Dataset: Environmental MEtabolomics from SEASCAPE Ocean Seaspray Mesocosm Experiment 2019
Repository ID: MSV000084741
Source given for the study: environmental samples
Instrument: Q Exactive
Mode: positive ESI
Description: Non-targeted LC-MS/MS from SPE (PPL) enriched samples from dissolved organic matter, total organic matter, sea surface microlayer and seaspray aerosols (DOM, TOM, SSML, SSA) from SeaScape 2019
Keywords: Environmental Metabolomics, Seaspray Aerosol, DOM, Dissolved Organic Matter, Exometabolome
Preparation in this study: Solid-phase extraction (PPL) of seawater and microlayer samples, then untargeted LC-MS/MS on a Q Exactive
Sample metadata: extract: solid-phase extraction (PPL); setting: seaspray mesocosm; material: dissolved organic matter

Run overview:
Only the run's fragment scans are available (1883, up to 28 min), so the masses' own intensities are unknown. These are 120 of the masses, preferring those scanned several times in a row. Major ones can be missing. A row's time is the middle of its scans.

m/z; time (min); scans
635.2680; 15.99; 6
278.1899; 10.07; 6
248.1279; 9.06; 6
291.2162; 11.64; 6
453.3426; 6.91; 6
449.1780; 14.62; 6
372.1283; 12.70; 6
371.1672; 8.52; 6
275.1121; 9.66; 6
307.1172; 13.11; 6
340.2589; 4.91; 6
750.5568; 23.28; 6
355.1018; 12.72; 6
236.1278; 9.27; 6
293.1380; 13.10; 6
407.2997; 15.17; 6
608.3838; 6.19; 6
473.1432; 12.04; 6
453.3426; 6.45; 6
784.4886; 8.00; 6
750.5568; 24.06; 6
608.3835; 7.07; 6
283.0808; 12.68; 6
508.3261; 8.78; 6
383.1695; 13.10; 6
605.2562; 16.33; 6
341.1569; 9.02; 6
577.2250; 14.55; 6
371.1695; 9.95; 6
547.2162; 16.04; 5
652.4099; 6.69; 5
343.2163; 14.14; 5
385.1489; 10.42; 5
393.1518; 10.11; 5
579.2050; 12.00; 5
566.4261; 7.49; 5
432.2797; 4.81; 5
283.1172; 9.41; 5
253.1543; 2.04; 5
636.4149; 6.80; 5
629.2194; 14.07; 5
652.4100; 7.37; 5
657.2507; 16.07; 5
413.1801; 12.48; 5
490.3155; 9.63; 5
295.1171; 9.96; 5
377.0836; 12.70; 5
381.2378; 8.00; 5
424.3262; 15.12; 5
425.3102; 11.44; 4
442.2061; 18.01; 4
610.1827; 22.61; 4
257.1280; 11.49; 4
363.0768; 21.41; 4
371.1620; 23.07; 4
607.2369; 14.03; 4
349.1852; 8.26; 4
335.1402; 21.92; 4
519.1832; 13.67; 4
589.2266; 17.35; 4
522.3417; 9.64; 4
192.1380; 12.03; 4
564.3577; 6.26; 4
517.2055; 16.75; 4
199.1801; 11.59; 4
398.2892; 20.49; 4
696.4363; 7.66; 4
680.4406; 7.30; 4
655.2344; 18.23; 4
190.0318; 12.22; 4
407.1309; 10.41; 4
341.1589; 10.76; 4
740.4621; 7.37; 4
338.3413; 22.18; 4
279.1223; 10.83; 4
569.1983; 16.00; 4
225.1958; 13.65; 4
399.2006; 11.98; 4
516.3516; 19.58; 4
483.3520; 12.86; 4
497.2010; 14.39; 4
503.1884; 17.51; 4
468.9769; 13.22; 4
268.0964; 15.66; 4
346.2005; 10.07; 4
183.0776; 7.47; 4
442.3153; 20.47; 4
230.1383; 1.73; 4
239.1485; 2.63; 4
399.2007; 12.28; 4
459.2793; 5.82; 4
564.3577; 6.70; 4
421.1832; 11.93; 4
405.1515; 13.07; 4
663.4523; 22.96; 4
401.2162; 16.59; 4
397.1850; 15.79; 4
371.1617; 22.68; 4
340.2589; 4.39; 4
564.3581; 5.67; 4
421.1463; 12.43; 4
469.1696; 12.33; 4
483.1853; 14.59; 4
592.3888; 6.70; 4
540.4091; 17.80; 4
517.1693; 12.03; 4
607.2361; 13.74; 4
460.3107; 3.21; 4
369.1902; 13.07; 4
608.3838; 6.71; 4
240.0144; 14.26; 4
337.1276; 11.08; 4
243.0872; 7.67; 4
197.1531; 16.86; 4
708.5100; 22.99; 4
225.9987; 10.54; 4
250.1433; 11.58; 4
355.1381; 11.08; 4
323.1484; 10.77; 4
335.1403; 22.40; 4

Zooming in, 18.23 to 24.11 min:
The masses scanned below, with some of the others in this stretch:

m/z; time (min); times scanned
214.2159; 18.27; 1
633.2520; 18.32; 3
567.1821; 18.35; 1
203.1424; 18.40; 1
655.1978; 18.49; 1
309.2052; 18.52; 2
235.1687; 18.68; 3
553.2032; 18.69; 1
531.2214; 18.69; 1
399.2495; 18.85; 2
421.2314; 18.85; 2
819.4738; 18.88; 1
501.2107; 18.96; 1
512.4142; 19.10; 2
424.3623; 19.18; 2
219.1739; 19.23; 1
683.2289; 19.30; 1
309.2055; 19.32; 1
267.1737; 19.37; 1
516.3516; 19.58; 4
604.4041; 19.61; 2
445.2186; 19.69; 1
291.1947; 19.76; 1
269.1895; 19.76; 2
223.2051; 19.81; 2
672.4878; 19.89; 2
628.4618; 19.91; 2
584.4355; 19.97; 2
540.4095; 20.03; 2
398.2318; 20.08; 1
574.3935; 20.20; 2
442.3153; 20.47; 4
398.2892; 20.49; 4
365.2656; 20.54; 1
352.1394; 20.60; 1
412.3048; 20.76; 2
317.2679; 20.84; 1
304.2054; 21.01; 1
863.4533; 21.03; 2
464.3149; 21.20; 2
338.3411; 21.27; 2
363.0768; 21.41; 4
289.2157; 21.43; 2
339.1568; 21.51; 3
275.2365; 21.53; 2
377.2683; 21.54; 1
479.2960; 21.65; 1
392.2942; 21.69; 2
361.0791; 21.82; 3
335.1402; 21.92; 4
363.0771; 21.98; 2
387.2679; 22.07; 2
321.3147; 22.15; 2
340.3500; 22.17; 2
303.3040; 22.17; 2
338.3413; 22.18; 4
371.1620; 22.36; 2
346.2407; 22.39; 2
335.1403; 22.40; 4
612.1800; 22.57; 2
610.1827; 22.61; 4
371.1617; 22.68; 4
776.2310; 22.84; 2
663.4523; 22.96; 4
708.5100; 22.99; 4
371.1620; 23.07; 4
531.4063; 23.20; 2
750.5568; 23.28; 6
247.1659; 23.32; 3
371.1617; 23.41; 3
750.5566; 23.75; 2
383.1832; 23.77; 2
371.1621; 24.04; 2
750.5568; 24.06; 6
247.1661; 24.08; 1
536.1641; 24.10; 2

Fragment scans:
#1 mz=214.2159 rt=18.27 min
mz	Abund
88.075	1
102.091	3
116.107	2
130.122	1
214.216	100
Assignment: C13H28NO+; most likely C13H27NO as [M+H]+. No structure assigned. Estimated probability 0.98. Likely class: Fatty Acyls.
Assigned peaks: 214.216: precursor | 130.122: C7H16NO+ loss of C6H12 | 116.107: C6H14NO+ loss of C7H14 | 102.091: C5H12NO+ | 88.075: C4H10NO+
Chance of each structure for C13H27NO [M+H]+: N-methyldodecanamide, CCCCCCCCCCCC(=O)NC: 13% | Tridecanamide, CCCCCCCCCCCCC(N)=O: 6% | other: 81%

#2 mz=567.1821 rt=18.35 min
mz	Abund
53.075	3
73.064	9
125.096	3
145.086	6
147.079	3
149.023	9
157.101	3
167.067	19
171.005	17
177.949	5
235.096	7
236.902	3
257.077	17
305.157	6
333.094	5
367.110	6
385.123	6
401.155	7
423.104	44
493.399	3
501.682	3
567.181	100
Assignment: C28H32NaO11+; most likely C28H32O11 as [M+Na]+. No structure assigned. Estimated probability 0.93. Likely class: Benzene and substituted derivatives.
Assigned peaks: 567.181: precursor | 423.104: C21H20NaO8+ | 401.155: C20H26NaO7+ | 333.094: C15H18NaO7+ | 257.077: C13H14NaO4+ | 235.096: C13H15O4+ | 167.067: C7H12NaO3+ | 157.101: C12H13+ | 149.023: C8H5O3+ | 145.086: C7H13O3+ | 125.096: C8H13O+ | 73.064: C4H9O+

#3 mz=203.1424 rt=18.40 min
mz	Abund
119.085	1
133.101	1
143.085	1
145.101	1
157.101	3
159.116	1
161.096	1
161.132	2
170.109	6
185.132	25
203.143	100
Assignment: Ion formula C14H19O+; adduct and structure open. Estimated probability 1.00.
Assigned peaks: 203.143: precursor | 185.132: C14H17+ loss of H2O | 170.109: C13H14+• | 161.132: C12H17+ loss of C2H2O | 157.101: C12H13+ loss of C2H6O | 119.085: C9H11+ loss of C5H8O

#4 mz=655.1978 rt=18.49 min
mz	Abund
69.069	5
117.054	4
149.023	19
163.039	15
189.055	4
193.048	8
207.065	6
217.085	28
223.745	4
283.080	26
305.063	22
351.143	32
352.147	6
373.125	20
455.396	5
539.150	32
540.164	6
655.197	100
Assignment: C31H36NaO14+; most likely C31H36O14 as [M+Na]+. No structure assigned. Estimated probability 0.95.
Assigned peaks: 655.197: precursor | 539.150: C26H28NaO11+ | 373.125: C18H22NaO7+ | 351.143: C18H23O7+ | 305.063: C13H14NaO7+ | 283.080: C13H15O7+ | 217.085: C13H13O3+ | 207.065: C11H11O4+ | 193.048: C10H9O4+ | 189.055: C11H9O3+ | 163.039: C9H7O3+ | 149.023: C8H5O3+ | 117.054: C5H9O3+ | 69.069: C5H9+

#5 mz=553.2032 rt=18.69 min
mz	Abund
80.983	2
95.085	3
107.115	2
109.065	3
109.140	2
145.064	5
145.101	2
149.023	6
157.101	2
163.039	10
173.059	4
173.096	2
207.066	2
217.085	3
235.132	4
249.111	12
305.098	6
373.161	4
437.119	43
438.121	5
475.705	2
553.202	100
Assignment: C28H34NaO10+; most likely C28H34O10 as [M+Na]+. No structure assigned. Estimated probability 0.92.
Assigned peaks: 553.202: precursor | 437.119: C22H22NaO8+ | 373.161: C19H26NaO6+ | 305.098: C14H18NaO6+ | 249.111: C14H17O4+ | 235.132: C14H19O3+ | 217.085: C13H13O3+ | 207.066: C11H11O4+ | 173.096: C12H13O+ | 173.059: C11H9O2+ | 163.039: C9H7O3+ | 157.101: C12H13+ | 149.023: C8H5O3+ | 145.101: C11H13+ | 145.064: C10H9O+ | 109.065: C7H9O+ | 95.085: C7H11+

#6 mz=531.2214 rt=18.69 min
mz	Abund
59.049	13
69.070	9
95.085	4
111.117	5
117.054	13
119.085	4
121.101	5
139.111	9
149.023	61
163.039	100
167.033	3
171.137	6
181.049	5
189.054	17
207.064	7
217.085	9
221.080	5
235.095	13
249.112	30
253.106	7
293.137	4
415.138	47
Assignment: Comes out with scan 5, and together they fit one molecule, C28H34O10, as [M+Na]+ there and [M+H]+ here. That would make the ion C28H35O10+.
Assigned peaks: 415.138: C22H23O8+ | 293.137: C16H21O5+ | 253.106: C13H17O5+ | 249.112: C14H17O4+ | 235.095: C13H15O4+ | 221.080: C12H13O4+ | 217.085: C13H13O3+ | 207.064: C11H11O4+ | 189.054: C11H9O3+ | 181.049: C9H9O4+ | 171.137: C10H19O2+ | 163.039: C9H7O3+ | 149.023: C8H5O3+ | 139.111: C9H15O+ | 121.101: C9H13+ | 119.085: C9H11+ | 117.054: C5H9O3+ | 111.117: C8H15+ | 69.070: C5H9+ | 59.049: C3H7O+

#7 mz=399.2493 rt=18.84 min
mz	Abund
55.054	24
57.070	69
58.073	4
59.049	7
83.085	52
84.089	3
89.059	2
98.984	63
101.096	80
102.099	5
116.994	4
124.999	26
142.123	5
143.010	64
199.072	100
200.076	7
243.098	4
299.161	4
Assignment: Putatively Tri(butoxyethyl)phosphate (C18H39O7P, [M+H]+): CCCCOCCOP(=O)(OCCOCCCC)OCCOCCCC. (Organic acids and derivatives > Organic phosphoric acids and derivatives).
Assigned peaks: 299.161: C12H28O6P+ | 243.098: C8H20O6P+ | 199.072: C6H16O5P+ | 143.010: C2H8O5P+ | 124.999: C2H6O4P+ | 101.096: C6H13O+ | 98.984: H4O4P+ | 89.059: C4H9O2+ | 83.085: C6H11+ | 59.049: C3H7O+ | 57.070: C4H9+ | 55.054: C4H7+

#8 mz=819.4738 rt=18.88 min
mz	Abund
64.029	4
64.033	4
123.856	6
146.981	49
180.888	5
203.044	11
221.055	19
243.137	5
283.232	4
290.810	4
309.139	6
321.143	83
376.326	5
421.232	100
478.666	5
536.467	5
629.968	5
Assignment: Elutes with scan 7, and together they fit one molecule, C18H39O7P, as [M+H]+ there and [2M+Na]+ here. That would make the ion C36H78NaO14P2+.
Assigned peaks: 421.232: C18H39NaO7P+ | 321.143: C12H27NaO6P+ | 243.137: C16H19O2+ | 221.055: C6H15NaO5P+

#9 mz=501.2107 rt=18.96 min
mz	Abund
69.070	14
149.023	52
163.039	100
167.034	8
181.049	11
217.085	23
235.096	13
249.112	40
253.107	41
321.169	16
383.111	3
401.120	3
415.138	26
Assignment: Tentative composition C27H33O9+. Estimated probability 0.82.
Assigned peaks: 415.138: C22H23O8+ loss of C5H10O | 321.169: C18H25O5+ | 253.107: C13H17O5+ | 249.112: C14H17O4+ | 235.096: C13H15O4+ | 217.085: C13H13O3+ | 181.049: C9H9O4+ | 167.034: C8H7O4+ | 163.039: C9H7O3+ | 149.023: C8H5O3+ | 69.070: C5H9+

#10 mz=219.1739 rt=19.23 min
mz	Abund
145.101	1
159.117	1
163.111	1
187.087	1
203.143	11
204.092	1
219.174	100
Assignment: Ion formula C15H23O+; adduct and structure open. Estimated probability 0.99.
Assigned peaks: 219.174: precursor | 203.143: C14H19O+ loss of CH4 | 163.111: C11H15O+ loss of C4H8 | 159.117: C12H15+ loss of C3H8O | 145.101: C11H13+ loss of C4H10O
Chance of each structure for C15H22O [M+H]+: 2-[1-methyl-2,4-bis(prop-1-en-2-yl)cyclohexyl]ethenone, C=C(C)C1CCC(C)(C=C=O)C(C(=C)C)C1: 20% | CC=CC1CC=C2C(CCC(C)C2C=O)C1: 9% | 1-(3-methylbuta-1,3-dien-2-yloxy)adamantane, C=C(C)C(=C)OC12CC3CC(CC(C3)C1)C2: 5% | C=C(C)C1C2CC(C)(C2=O)C2CCC(C)C12: 5% | 3,3-dimethyl-1-(4-propan-2-ylphenyl)butan-1-one, CC(C)c1ccc(C(=O)CC(C)(C)C)cc1: 4% | other: 57%

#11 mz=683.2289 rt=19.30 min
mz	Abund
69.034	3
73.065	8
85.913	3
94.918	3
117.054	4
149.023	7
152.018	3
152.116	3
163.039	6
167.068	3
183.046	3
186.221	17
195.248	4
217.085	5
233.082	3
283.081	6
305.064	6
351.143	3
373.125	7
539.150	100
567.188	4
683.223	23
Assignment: C33H40NaO14+; most likely C33H40O14 as [M+Na]+. No structure assigned. Estimated probability 0.92.
Assigned peaks: 683.223: precursor | 539.150: C26H28NaO11+ | 373.125: C18H22NaO7+ | 305.064: C15H13O7+ | 283.081: C13H15O7+ | 217.085: C13H13O3+ | 163.039: C9H7O3+ | 149.023: C8H5O3+ | 73.065: C4H9O+

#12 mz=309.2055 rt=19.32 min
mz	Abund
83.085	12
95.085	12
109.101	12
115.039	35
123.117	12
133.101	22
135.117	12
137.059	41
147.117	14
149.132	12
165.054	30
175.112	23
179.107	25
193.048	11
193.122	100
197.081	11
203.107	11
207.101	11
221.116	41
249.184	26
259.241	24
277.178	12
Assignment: Ion formula C18H29O4+; adduct and structure open. Estimated probability 1.00.
Assigned peaks: 277.178: C17H25O3+ loss of CH4O | 249.184: C16H25O2+ loss of C2H4O2 | 221.116: C13H17O3+ loss of C5H12O | 207.101: C12H15O3+ | 197.081: C10H13O4+ | 193.122: C12H17O2+ | 179.107: C11H15O2+ | 175.112: C12H15O+ | 165.054: C9H9O3+ | 149.132: C11H17+ | 147.117: C11H15+ | 137.059: C8H9O2+ | 135.117: C10H15+ | 133.101: C10H13+ | 123.117: C9H15+ | 115.039: C5H7O3+ | 109.101: C8H13+ | 95.085: C7H11+ | 83.085: C6H11+

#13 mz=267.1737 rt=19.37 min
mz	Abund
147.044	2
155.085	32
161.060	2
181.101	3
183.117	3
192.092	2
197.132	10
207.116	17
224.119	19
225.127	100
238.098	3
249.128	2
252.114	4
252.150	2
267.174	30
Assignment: Ion formula C19H23O+; adduct and structure open. Estimated probability 1.00.
Assigned peaks: 267.174: precursor | 225.127: C16H17O+ loss of C3H6 | 224.119: C16H16O+• | 207.116: C16H15+ loss of C3H8O | 197.132: C15H17+ loss of C4H6O | 155.085: C12H11+

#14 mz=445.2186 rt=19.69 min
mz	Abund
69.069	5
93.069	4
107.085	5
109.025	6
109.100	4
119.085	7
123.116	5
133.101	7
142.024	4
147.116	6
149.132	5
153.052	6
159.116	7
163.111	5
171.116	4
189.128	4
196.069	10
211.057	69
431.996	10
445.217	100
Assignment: C23H34NaO7+; most likely C23H34O7 as [M+Na]+. No structure assigned. Estimated probability 0.90.
Assigned peaks: 445.217: precursor | 211.057: C8H12NaO5+ | 171.116: C13H15+ | 163.111: C11H15O+ | 159.116: C12H15+ | 153.052: C6H10NaO3+ | 149.132: C11H17+ | 147.116: C11H15+ | 133.101: C10H13+ | 123.116: C9H15+ | 119.085: C9H11+ | 109.100: C8H13+ | 109.025: C4H6NaO2+ | 107.085: C8H11+ | 93.069: C7H9+ | 69.069: C5H9+

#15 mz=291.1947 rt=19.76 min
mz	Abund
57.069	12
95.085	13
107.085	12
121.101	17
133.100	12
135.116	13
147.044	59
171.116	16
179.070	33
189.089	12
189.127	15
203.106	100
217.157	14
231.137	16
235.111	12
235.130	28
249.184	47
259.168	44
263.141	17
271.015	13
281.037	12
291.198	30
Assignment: C18H27O3+; most likely C18H26O3 as [M+H]+. No structure assigned. Estimated probability 0.91.
Assigned peaks: 291.198: precursor | 259.168: C17H23O2+ loss of CH4O | 249.184: C16H25O2+ loss of C2H2O | 231.137: C15H19O2+ loss of C3H8O | 203.106: C13H15O2+ loss of C5H12O | 189.127: C13H17O+ | 179.070: C10H11O3+ | 171.116: C13H15+ | 147.044: C9H7O2+ | 135.116: C10H15+ | 133.100: C10H13+ | 121.101: C9H13+ | 107.085: C8H11+ | 95.085: C7H11+ | 57.069: C4H9+
Chance of each structure for C18H26O3 [M+H]+: COC(=O)C=Cc1cc(C(C)(C)C)c(O)c(C(C)(C)C)c1: 26% | COC(=O)C=Cc1cc(C(C)(C)C)cc(C(C)(C)C)c1O: 3% | other: 71%

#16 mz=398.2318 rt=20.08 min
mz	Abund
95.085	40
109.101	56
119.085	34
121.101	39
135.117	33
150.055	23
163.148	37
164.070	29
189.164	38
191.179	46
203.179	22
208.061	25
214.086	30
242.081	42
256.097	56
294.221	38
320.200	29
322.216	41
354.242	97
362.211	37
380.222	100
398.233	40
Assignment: Ion formula C24H32NO4+; adduct and structure open. Estimated probability 0.99.
Assigned peaks: 398.233: precursor | 380.222: C24H30NO3+ loss of H2O | 362.211: C24H28NO2+ loss of 2 H2O | 354.242: C23H32NO2+ loss of CO2 | 322.216: C22H28NO+ loss of C2H4O3 | 320.200: C22H26NO+ loss of C2H6O3 | 294.221: C21H28N+ | 256.097: C15H14NO3+ | 242.081: C14H12NO3+ | 214.086: C13H12NO2+ | 208.061: C10H10NO4+ | 203.179: C15H23+ | 191.179: C14H23+ | 189.164: C14H21+ | 164.070: C9H10NO2+ | 163.148: C12H19+ | 150.055: C8H8NO2+ | 135.117: C10H15+ | 121.101: C9H13+ | 119.085: C9H11+ | 109.101: C8H13+ | 95.085: C7H11+

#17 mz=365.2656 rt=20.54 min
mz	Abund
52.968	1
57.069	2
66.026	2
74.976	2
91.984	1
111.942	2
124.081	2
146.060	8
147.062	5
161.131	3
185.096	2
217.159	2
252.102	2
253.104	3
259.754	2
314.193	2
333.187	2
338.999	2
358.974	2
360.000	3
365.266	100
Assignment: Ion formula C20H38NaO4+; adduct and structure open. Another ion of the same compound would help confirm this.

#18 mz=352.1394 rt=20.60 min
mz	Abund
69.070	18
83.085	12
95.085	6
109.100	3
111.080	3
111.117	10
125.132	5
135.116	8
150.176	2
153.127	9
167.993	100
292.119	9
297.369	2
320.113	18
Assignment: C18H26NO2S2+; most likely C18H25NO2S2 as [M+H]+. No structure assigned. Estimated probability 0.98. Likely class: Benzothiazoles.
Assigned peaks: 320.113: C17H22NOS2+ loss of CH4O | 292.119: C16H22NS2+ loss of C2H4O2 | 167.993: C7H6NS2+ | 153.127: C10H17O+ | 135.116: C10H15+ | 125.132: C9H17+ | 111.117: C8H15+ | 95.085: C7H11+ | 83.085: C6H11+ | 69.070: C5H9+
Chance of each structure for C18H25NO2S2 [M+H]+: COC(=O)CCCCCCCCCSc1nc2ccccc2s1 (in silico): 18% | other: 82%

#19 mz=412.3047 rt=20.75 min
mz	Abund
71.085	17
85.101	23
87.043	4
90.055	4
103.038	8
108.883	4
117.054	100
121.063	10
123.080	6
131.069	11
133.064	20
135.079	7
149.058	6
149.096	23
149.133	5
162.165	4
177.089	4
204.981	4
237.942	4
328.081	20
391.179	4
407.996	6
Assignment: C23H42NO5+; most likely C23H38O5 as [M+NH4]+. No structure assigned. Estimated probability 0.90.
Assigned peaks: 149.133: C11H17+ | 149.096: C10H13O+ | 149.058: C9H9O2+ | 135.079: C9H11O+ | 133.064: C9H9O+ | 123.080: C8H11O+ | 117.054: C5H9O3+ | 85.101: C6H13+ | 71.085: C5H11+

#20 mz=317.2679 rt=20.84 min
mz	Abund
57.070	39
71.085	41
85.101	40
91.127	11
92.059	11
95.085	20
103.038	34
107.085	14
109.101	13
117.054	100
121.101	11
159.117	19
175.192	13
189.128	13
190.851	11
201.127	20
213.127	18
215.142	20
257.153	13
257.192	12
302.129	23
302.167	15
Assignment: C18H37O4+; most likely C18H36O4 as [M+H]+. No structure assigned. Estimated probability 0.93.
Assigned peaks: 159.117: C12H15+ | 121.101: C9H13+ | 117.054: C5H9O3+ | 109.101: C8H13+ | 107.085: C8H11+ | 103.038: C4H7O3+ | 95.085: C7H11+ | 85.101: C6H13+ | 71.085: C5H11+ | 57.070: C4H9+

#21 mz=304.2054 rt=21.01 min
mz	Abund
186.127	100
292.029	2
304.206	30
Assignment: Ion formula C22H26N+; adduct and structure open. Estimated probability 0.99.
Assigned peaks: 304.206: precursor | 186.127: C13H16N+

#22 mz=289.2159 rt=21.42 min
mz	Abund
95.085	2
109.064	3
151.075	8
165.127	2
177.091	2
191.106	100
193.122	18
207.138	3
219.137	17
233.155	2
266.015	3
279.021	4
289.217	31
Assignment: Ion formula C19H29O2+; adduct and structure open. Estimated probability 1.00.
Assigned peaks: 289.217: precursor | 219.137: C14H19O2+ loss of C5H10 | 193.122: C12H17O2+ loss of C7H12 | 191.106: C12H15O2+ loss of C7H14 | 151.075: C9H11O2+

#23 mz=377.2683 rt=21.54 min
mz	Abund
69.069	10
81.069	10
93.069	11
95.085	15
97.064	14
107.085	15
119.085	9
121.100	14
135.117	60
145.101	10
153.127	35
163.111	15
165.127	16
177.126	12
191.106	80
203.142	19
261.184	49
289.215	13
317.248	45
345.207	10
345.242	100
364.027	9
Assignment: C23H37O4+; most likely C23H36O4 as [M+H]+. No structure assigned. Estimated probability 0.92.
Assigned peaks: 345.242: C22H33O3+ loss of CH4O | 289.215: C19H29O2+ loss of C4H8O2 | 261.184: C17H25O2+ | 203.142: C14H19O+ | 191.106: C12H15O2+ | 177.126: C12H17O+ | 165.127: C11H17O+ | 163.111: C11H15O+ | 153.127: C10H17O+ | 145.101: C11H13+ | 135.117: C10H15+ | 121.100: C9H13+ | 119.085: C9H11+ | 107.085: C8H11+ | 97.064: C6H9O+ | 95.085: C7H11+ | 93.069: C7H9+ | 81.069: C6H9+ | 69.069: C5H9+

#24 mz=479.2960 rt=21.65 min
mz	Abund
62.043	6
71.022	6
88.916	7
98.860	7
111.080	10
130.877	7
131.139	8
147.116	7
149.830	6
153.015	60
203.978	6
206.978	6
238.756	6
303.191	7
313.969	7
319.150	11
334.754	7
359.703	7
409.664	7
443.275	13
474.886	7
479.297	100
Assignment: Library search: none. Formula: undetermined. Losses from the precursor: 2 H2O to 443.275. Fragments with one fitting formula: 111.080 C7H11O+.

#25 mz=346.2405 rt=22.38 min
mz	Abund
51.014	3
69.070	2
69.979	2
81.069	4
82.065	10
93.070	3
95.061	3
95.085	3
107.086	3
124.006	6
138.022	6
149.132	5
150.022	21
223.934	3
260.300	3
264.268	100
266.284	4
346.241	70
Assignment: Ion formula C18H36NO3S+; adduct and structure open. Estimated probability 0.97.
Assigned peaks: 346.241: precursor | 264.268: C18H34N+ loss of H2O3S | 150.022: C4H8NO3S+ | 149.132: C11H17+ | 138.022: C3H8NO3S+ | 124.006: C2H6NO3S+ | 82.065: C5H8N+ | 81.069: C6H9+

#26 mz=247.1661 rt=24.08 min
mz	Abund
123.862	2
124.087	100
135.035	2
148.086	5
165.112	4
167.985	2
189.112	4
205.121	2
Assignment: Tentative composition C12H19N6+. This spectrum alone may not be enough to confirm it. Estimated probability 0.74.
Assigned peaks: 148.086: C8H10N3+ loss of C4H9N3 | 124.087: C6H10N3+

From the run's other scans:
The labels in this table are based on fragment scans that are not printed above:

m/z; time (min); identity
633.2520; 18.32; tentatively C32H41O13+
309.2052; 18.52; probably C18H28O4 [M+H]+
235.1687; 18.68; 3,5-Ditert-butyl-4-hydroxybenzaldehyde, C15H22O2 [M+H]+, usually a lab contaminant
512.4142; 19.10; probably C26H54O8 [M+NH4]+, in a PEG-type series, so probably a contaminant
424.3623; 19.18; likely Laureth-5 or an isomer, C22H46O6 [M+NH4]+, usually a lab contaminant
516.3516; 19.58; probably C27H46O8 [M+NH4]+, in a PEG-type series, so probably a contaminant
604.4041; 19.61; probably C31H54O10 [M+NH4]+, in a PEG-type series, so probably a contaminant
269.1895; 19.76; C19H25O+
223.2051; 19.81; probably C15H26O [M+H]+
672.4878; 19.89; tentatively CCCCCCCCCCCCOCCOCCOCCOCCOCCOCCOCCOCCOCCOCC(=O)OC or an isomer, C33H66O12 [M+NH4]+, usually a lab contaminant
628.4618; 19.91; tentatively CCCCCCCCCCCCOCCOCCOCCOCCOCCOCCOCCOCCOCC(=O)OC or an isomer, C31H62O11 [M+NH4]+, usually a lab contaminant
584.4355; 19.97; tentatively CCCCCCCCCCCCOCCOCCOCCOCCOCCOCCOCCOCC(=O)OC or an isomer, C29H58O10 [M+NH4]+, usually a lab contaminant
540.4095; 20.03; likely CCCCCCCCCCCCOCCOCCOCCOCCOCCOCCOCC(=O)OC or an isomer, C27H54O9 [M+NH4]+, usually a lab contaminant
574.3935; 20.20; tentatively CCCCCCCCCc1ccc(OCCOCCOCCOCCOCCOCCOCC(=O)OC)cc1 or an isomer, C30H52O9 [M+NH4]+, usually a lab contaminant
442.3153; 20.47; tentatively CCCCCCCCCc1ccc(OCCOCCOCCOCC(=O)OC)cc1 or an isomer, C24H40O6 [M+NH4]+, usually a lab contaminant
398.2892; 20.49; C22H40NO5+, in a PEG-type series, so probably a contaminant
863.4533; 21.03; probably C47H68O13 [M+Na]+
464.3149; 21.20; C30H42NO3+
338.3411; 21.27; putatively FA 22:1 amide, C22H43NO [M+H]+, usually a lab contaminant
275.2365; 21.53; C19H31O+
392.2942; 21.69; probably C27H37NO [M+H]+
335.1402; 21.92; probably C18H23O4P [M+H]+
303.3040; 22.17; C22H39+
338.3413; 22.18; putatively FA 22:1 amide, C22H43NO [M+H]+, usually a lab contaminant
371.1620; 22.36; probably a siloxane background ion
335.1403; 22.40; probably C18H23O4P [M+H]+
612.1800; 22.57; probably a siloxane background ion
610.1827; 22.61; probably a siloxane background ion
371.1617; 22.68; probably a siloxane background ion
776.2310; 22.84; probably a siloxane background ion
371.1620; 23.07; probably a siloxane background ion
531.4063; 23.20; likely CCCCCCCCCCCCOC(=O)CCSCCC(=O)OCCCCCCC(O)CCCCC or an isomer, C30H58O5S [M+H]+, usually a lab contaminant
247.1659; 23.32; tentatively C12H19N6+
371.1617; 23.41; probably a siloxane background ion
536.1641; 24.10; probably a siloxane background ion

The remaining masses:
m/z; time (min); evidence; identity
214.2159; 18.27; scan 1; probably C13H27NO [M+H]+
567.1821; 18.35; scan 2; probably C28H32O11 [M+Na]+
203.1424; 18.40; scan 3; C14H19O+
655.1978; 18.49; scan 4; probably C31H36O14 [M+Na]+
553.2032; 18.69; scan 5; probably C28H34O10 [M+Na]+
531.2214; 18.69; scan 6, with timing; probably [M+H]+ of the molecule that gives 553.2032 (C28H34O10)
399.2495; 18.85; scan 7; putatively Tri(butoxyethyl)phosphate, C18H39O7P [M+H]+, usually a lab contaminant
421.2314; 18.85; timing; probably [M+Na]+ of the molecule that gives 399.2495 (putatively Tri(butoxyethyl)phosphate), usually a lab contaminant
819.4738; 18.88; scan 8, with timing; probably [2M+Na]+ of the molecule that gives 399.2495 (putatively Tri(butoxyethyl)phosphate), usually a lab contaminant
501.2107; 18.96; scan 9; tentatively C27H33O9+
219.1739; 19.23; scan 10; C15H23O+
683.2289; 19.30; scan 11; probably C33H40O14 [M+Na]+
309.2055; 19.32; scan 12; C18H29O4+
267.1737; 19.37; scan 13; C19H23O+
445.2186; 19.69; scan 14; probably C23H34O7 [M+Na]+
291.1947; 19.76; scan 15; probably C18H26O3 [M+H]+
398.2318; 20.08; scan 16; C24H32NO4+
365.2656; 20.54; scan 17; probably C20H38NaO4+
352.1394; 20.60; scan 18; probably C18H25NO2S2 [M+H]+
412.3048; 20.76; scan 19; probably C23H38O5 [M+NH4]+
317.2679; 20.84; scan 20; probably C18H36O4 [M+H]+
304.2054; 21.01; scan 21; C22H26N+
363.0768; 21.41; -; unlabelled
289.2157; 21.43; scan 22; C19H29O2+
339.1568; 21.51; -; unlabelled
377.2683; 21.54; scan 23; probably C23H36O4 [M+H]+
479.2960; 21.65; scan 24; unlabelled
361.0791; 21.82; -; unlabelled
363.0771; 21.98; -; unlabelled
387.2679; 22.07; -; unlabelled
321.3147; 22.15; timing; probably [M+H-NH3]+ of the molecule that gives 338.3413 (putatively FA 22:1 amide), usually a lab contaminant
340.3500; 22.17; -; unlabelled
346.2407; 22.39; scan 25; C18H36NO3S+
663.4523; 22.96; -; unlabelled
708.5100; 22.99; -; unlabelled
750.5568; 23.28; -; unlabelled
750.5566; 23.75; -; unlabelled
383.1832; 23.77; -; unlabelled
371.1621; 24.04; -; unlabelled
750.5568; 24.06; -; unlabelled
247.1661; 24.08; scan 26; tentatively C12H19N6+

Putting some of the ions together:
- At 18.69 min, 2 masses probably come from one molecule, C28H34O10: 553.2032 [M+Na]+ and 531.2214 [M+H]+.
- At 18.85 min, 3 masses probably come from one molecule, putatively Tri(butoxyethyl)phosphate (C18H39O7P), usually a lab contaminant: 399.2495 [M+H]+, 421.2314 [M+Na]+ and 819.4738 [2M+Na]+.
- At 22.18 min, 2 masses probably come from one molecule, putatively FA 22:1 amide (C22H43NO), usually a lab contaminant: 338.3413 [M+H]+ and 321.3147 [M+H-NH3]+.